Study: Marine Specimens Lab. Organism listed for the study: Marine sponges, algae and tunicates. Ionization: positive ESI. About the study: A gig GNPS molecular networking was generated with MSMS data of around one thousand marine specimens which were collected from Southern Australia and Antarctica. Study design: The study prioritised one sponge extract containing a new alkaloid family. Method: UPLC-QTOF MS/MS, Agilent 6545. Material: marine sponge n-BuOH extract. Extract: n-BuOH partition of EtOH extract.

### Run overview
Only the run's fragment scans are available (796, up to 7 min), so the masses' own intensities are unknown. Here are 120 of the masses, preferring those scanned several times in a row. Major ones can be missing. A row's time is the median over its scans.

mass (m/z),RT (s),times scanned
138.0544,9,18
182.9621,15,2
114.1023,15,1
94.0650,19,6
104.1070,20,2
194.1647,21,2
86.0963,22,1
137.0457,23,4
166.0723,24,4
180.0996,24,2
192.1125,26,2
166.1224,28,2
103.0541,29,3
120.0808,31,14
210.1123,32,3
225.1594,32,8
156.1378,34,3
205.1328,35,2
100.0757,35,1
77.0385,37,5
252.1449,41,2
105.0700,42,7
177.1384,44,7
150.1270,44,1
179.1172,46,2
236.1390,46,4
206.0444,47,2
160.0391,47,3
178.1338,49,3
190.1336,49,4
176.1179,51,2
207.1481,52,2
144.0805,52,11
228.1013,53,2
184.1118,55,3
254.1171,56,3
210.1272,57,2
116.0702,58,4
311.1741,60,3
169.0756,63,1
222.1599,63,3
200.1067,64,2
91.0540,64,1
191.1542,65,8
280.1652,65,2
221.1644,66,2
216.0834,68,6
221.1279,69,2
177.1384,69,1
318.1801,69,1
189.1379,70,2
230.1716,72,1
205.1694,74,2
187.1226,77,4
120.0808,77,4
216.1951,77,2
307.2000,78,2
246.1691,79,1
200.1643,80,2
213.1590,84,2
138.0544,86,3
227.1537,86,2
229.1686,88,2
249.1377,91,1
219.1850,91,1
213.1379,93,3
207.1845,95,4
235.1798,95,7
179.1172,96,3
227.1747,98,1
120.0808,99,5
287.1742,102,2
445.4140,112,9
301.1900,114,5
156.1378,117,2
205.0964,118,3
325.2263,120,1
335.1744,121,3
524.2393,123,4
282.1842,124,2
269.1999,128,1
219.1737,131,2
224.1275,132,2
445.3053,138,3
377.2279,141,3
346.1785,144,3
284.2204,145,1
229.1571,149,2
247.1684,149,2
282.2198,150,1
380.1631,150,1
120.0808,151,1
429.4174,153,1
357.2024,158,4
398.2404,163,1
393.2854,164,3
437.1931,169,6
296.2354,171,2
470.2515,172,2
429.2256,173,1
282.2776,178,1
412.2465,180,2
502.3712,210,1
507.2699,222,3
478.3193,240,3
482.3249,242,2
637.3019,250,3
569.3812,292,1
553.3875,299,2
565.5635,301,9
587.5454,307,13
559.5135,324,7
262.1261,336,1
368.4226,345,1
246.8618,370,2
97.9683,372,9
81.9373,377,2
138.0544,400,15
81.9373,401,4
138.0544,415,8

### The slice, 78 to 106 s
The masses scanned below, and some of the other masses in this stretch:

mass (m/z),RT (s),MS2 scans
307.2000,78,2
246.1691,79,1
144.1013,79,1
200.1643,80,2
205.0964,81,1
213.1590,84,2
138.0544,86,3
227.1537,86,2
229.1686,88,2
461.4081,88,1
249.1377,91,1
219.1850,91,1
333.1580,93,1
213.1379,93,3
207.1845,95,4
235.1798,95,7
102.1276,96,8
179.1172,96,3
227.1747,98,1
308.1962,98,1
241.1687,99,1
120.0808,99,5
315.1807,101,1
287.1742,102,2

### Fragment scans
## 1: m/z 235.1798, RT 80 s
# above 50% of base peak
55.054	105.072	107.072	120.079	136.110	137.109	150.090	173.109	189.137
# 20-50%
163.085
Losses from the precursor: C2H6O to 189.137. By mass alone: 55.054 C4H7+.

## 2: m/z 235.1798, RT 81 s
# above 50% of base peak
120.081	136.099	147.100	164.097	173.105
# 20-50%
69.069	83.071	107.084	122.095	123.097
By mass alone: 120.081 C8H10N+, 69.069 C5H9+. Commonly read as 120.081 (phenylalanine immonium), though other structures fit.

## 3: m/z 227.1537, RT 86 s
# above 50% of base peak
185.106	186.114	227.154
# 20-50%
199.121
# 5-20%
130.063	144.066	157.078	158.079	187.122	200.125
Ion C15H19N2+, likely [M+H]+ of C15H18N2; structure open.
Assigned peaks: 185.106 C12H13N2+ (loss of C3H6) | 187.122 C12H15N2+ (loss of C3H4) | 199.121 C13H15N2+ (loss of C2H4) | 227.154 precursor

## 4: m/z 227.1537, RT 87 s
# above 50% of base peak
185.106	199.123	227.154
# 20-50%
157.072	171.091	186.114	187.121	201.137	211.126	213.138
Ion C15H19N2+, likely [M+H]+ of C15H18N2; structure open.
Assigned peaks: 171.091 C11H11N2+ (loss of C4H8) | 185.106 C12H13N2+ (loss of C3H6) | 187.121 C12H15N2+ (loss of C3H4) | 199.123 C13H15N2+ (loss of C2H4) | 201.137 C13H17N2+ (loss of C2H2) | 213.138 C14H17N2+ (loss of CH2) | 227.154 precursor

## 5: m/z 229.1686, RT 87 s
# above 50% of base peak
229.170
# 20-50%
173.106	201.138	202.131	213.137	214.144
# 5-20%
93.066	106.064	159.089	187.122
Losses from the precursor: C2H4 to 201.138, C3H6 to 187.122, C4H8 to 173.106.

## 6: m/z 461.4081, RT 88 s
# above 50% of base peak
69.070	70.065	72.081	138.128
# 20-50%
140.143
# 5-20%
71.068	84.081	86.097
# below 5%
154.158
Formula candidates: C29H53N2O2+ 0.56. If right, neutral C29H52N2O2, [M+H]+. If C29H53N2O2+: assigned product ions: 154.158 C10H20N+, 140.143 C9H18N+, 138.128 C9H16N+, 86.097 C5H12N+, 84.081 C5H10N+, 72.081 C4H10N+, 70.065 C4H8N+, 69.070 C5H9+.

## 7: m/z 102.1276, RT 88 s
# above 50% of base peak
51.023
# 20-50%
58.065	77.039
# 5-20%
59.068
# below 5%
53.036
Ion C6H16N+, likely [M+H]+ of C6H15N; structure open.

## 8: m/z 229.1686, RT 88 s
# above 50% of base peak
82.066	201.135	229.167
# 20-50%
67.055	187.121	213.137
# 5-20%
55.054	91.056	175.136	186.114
Losses from the precursor: C3H6 to 187.121, 3 H2O to 175.136. By mass alone: 82.066 C5H8N+, 67.055 C5H7+, 55.054 C4H7+.

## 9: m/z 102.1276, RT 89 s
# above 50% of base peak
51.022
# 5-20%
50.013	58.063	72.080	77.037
Composition C6H16N+; not identified further. A better scan would help confirm this.

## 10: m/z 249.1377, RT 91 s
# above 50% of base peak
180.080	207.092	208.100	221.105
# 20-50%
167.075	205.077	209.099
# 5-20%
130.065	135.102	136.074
Losses from the precursor: C3H6 to 207.092. By mass alone: 130.065 C9H8N+. Commonly read as 130.065 (indole methylene), though other structures fit.

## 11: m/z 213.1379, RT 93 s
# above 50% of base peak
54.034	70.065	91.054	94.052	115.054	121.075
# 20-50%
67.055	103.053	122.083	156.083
Ion C14H17N2+, likely [M+H]+ of C14H16N2; structure open.
Assigned peaks: 54.034 C3H4N+ | 67.055 C5H7+ | 70.065 C4H8N+ | 91.054 C7H7+ | 103.053 C8H7+ | 115.054 C9H7+ (loss of C5H10N2) | 121.075 C7H9N2+ (loss of C7H8)
Chance of each structure for C14H16N2 [M+H]+: Atipamezole, CCC1(c2cnc[nH]2)Cc2ccccc2C1 24% | other 76%

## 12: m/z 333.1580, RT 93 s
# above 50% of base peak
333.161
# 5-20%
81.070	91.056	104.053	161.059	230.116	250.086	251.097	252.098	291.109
By mass alone: 81.070 C6H9+. Formula candidates: C13H25N4O4S+ 0.11.

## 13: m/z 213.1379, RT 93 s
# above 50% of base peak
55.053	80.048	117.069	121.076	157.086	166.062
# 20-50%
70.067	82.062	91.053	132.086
Ion C14H17N2+, likely [M+H]+ of C14H16N2; structure open. Some main peaks are unassigned, so the spectrum may be mixed.

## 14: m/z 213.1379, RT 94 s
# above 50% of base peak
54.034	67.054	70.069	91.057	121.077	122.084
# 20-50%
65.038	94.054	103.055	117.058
Ion C14H17N2+, likely [M+H]+ of C14H16N2; structure open.

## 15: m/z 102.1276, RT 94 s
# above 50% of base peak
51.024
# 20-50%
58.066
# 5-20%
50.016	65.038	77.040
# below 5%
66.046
Ion C6H16N+, likely [M+H]+ of C6H15N; structure open.

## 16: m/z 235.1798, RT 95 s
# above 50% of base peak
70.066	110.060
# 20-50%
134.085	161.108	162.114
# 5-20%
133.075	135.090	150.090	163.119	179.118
Ion formula probably C14H23N2O+.
Assigned peaks: 70.066 C4H8N+ | 110.060 C6H8NO+ | 133.075 C8H9N2+ | 150.090 C9H12NO+ (loss of C5H11N) | 161.108 C10H13N2+ (loss of C4H10O) | 179.118 C10H15N2O+ (loss of C4H8)

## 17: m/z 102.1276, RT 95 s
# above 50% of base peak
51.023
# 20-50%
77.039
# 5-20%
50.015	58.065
Composition C6H16N+; not identified further.

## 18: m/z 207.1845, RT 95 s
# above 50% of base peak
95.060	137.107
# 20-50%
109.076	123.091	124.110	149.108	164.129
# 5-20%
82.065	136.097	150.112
Ion C13H23N2+, likely [M+H]+ of C13H22N2; structure open.
Assigned peaks: 82.065 C5H8N+ | 95.060 C5H7N2+ | 109.076 C6H9N2+ (loss of C7H14) | 123.091 C7H11N2+ (loss of C6H12) | 137.107 C8H13N2+ (loss of C5H10) | 149.108 C9H13N2+ (loss of C4H10)

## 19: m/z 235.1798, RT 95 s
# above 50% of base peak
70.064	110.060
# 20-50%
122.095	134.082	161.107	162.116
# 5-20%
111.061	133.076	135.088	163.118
Ion formula probably C14H23N2O+.
Assigned peaks: 70.064 C4H8N+ | 110.060 C6H8NO+ | 122.095 C8H12N+ | 133.076 C8H9N2+ | 161.107 C10H13N2+ (loss of C4H10O)

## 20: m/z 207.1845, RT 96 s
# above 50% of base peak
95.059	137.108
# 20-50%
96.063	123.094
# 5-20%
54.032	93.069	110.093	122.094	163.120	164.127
Ion C13H23N2+, likely [M+H]+ of C13H22N2; structure open.
Assigned peaks: 54.032 C3H4N+ | 93.069 C7H9+ | 95.059 C5H7N2+ | 137.108 C8H13N2+ (loss of C5H10)

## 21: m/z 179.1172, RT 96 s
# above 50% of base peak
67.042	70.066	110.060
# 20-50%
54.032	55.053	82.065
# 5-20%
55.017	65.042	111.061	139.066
Composition C10H15N2O+; not identified further.
Assigned peaks: 55.017 C3H3O+ | 55.053 C4H7+ | 70.066 C4H8N+ | 82.065 C5H8N+ (loss of C5H7NO) | 110.060 C6H8NO+ (loss of C4H7N)

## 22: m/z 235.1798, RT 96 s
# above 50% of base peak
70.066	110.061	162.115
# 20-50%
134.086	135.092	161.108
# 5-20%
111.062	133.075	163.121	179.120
Ion formula probably C14H23N2O+.
Assigned peaks: 70.066 C4H8N+ | 110.061 C6H8NO+ | 133.075 C8H9N2+ | 135.092 C8H11N2+ | 161.108 C10H13N2+ (loss of C4H10O)

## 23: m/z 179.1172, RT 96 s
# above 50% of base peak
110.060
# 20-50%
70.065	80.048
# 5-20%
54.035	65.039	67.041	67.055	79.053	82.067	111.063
Composition C10H15N2O+; not identified further.
Assigned peaks: 54.035 C3H4N+ | 65.039 C5H5+ | 67.055 C5H7+ | 70.065 C4H8N+ | 79.053 C6H7+ | 80.048 C5H6N+ (loss of C5H9NO) | 110.060 C6H8NO+ (loss of C4H7N)

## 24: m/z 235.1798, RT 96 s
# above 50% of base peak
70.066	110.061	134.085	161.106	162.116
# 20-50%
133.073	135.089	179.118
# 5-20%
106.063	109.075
Ion formula probably C14H23N2O+.
Assigned peaks: 70.066 C4H8N+ | 109.075 C6H9N2+ | 110.061 C6H8NO+ | 161.106 C10H13N2+ (loss of C4H10O) | 179.118 C10H15N2O+ (loss of C4H8)

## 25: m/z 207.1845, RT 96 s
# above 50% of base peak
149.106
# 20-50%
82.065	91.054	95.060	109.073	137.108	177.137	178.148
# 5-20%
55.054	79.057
Ion formula probably C13H23N2+.
Assigned peaks: 55.054 C4H7+ | 82.065 C5H8N+ | 91.054 C7H7+ | 95.060 C5H7N2+ | 137.108 C8H13N2+ (loss of C5H10) | 149.106 C9H13N2+ (loss of C4H10) | 177.137 C11H17N2+ (loss of C2H6)

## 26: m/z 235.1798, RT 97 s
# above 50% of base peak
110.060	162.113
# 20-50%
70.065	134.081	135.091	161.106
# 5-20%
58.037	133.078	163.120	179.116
By mass alone: 70.065 C4H8N+. Commonly read as 70.065 (proline immonium), though other structures fit.

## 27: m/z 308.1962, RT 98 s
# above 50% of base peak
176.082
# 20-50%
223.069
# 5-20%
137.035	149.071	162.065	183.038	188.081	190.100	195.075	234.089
Formula candidates: C16H26N3O3+ 0.18.

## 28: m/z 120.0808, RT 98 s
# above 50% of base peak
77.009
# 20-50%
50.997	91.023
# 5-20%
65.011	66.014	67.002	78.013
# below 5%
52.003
Composition C8H10N+; not identified further. A better scan would help confirm this. Some main peaks are unassigned, so the spectrum may be mixed.

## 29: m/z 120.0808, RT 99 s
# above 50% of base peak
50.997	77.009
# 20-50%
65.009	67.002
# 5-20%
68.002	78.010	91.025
Composition C8H10N+; not identified further. A better scan would help confirm this. Some main peaks are unassigned, so the spectrum may be mixed.

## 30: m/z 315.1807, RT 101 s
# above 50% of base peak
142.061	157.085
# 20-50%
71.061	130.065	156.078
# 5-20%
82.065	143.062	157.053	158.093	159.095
By mass alone: 71.061 C3H7N2+. Formula candidates: C17H23N4O2+ 0.35.

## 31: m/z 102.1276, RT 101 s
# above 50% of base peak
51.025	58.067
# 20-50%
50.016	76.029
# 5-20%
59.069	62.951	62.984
Composition C6H16N+; not identified further. A better scan would help confirm this. Some main peaks are unassigned, so the spectrum may be mixed.

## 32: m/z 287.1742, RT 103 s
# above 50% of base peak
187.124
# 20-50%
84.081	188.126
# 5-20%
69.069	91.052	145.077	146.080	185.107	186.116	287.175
Ion formula probably C17H23N2O2+.
Assigned peaks: 69.069 C5H9+ | 84.081 C5H10N+ | 145.077 C9H9N2+ | 185.107 C12H13N2+ | 187.124 C12H15N2+ | 287.175 precursor

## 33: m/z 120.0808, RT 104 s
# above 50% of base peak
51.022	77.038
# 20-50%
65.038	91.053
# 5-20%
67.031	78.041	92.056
Composition C8H10N+; not identified further.
Assigned peaks: 51.022 C4H3+ (loss of C4H7N) | 65.038 C5H5+ (loss of C3H5N) | 77.038 C6H5+ (loss of C2H5N) | 91.053 C7H7+ (loss of CH3N)

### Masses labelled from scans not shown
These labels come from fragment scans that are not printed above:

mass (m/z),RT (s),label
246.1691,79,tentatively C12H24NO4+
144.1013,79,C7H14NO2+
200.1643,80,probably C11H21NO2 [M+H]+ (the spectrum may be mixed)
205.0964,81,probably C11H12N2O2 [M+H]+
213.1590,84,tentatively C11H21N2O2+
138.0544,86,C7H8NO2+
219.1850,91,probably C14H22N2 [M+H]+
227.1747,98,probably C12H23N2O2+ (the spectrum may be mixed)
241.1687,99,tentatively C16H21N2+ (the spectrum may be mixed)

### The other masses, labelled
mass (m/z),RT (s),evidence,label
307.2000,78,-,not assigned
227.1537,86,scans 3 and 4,probably C15H18N2 [M+H]+
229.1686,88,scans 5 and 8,not assigned
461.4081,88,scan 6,not assigned
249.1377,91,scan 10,not assigned
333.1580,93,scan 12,not assigned
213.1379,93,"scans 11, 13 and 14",probably C14H16N2 [M+H]+
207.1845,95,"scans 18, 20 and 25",probably C13H22N2 [M+H]+
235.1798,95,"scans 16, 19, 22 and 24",tentatively C14H23N2O+
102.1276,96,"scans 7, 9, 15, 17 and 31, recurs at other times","probably C6H15N [M+H]+ (perhaps background, or a peak's tail)"
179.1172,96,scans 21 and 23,C10H15N2O+
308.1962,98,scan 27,not assigned
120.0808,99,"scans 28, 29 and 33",probably C8H10N+ (the spectrum may be mixed)
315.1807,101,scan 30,not assigned
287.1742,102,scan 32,tentatively C17H23N2O2+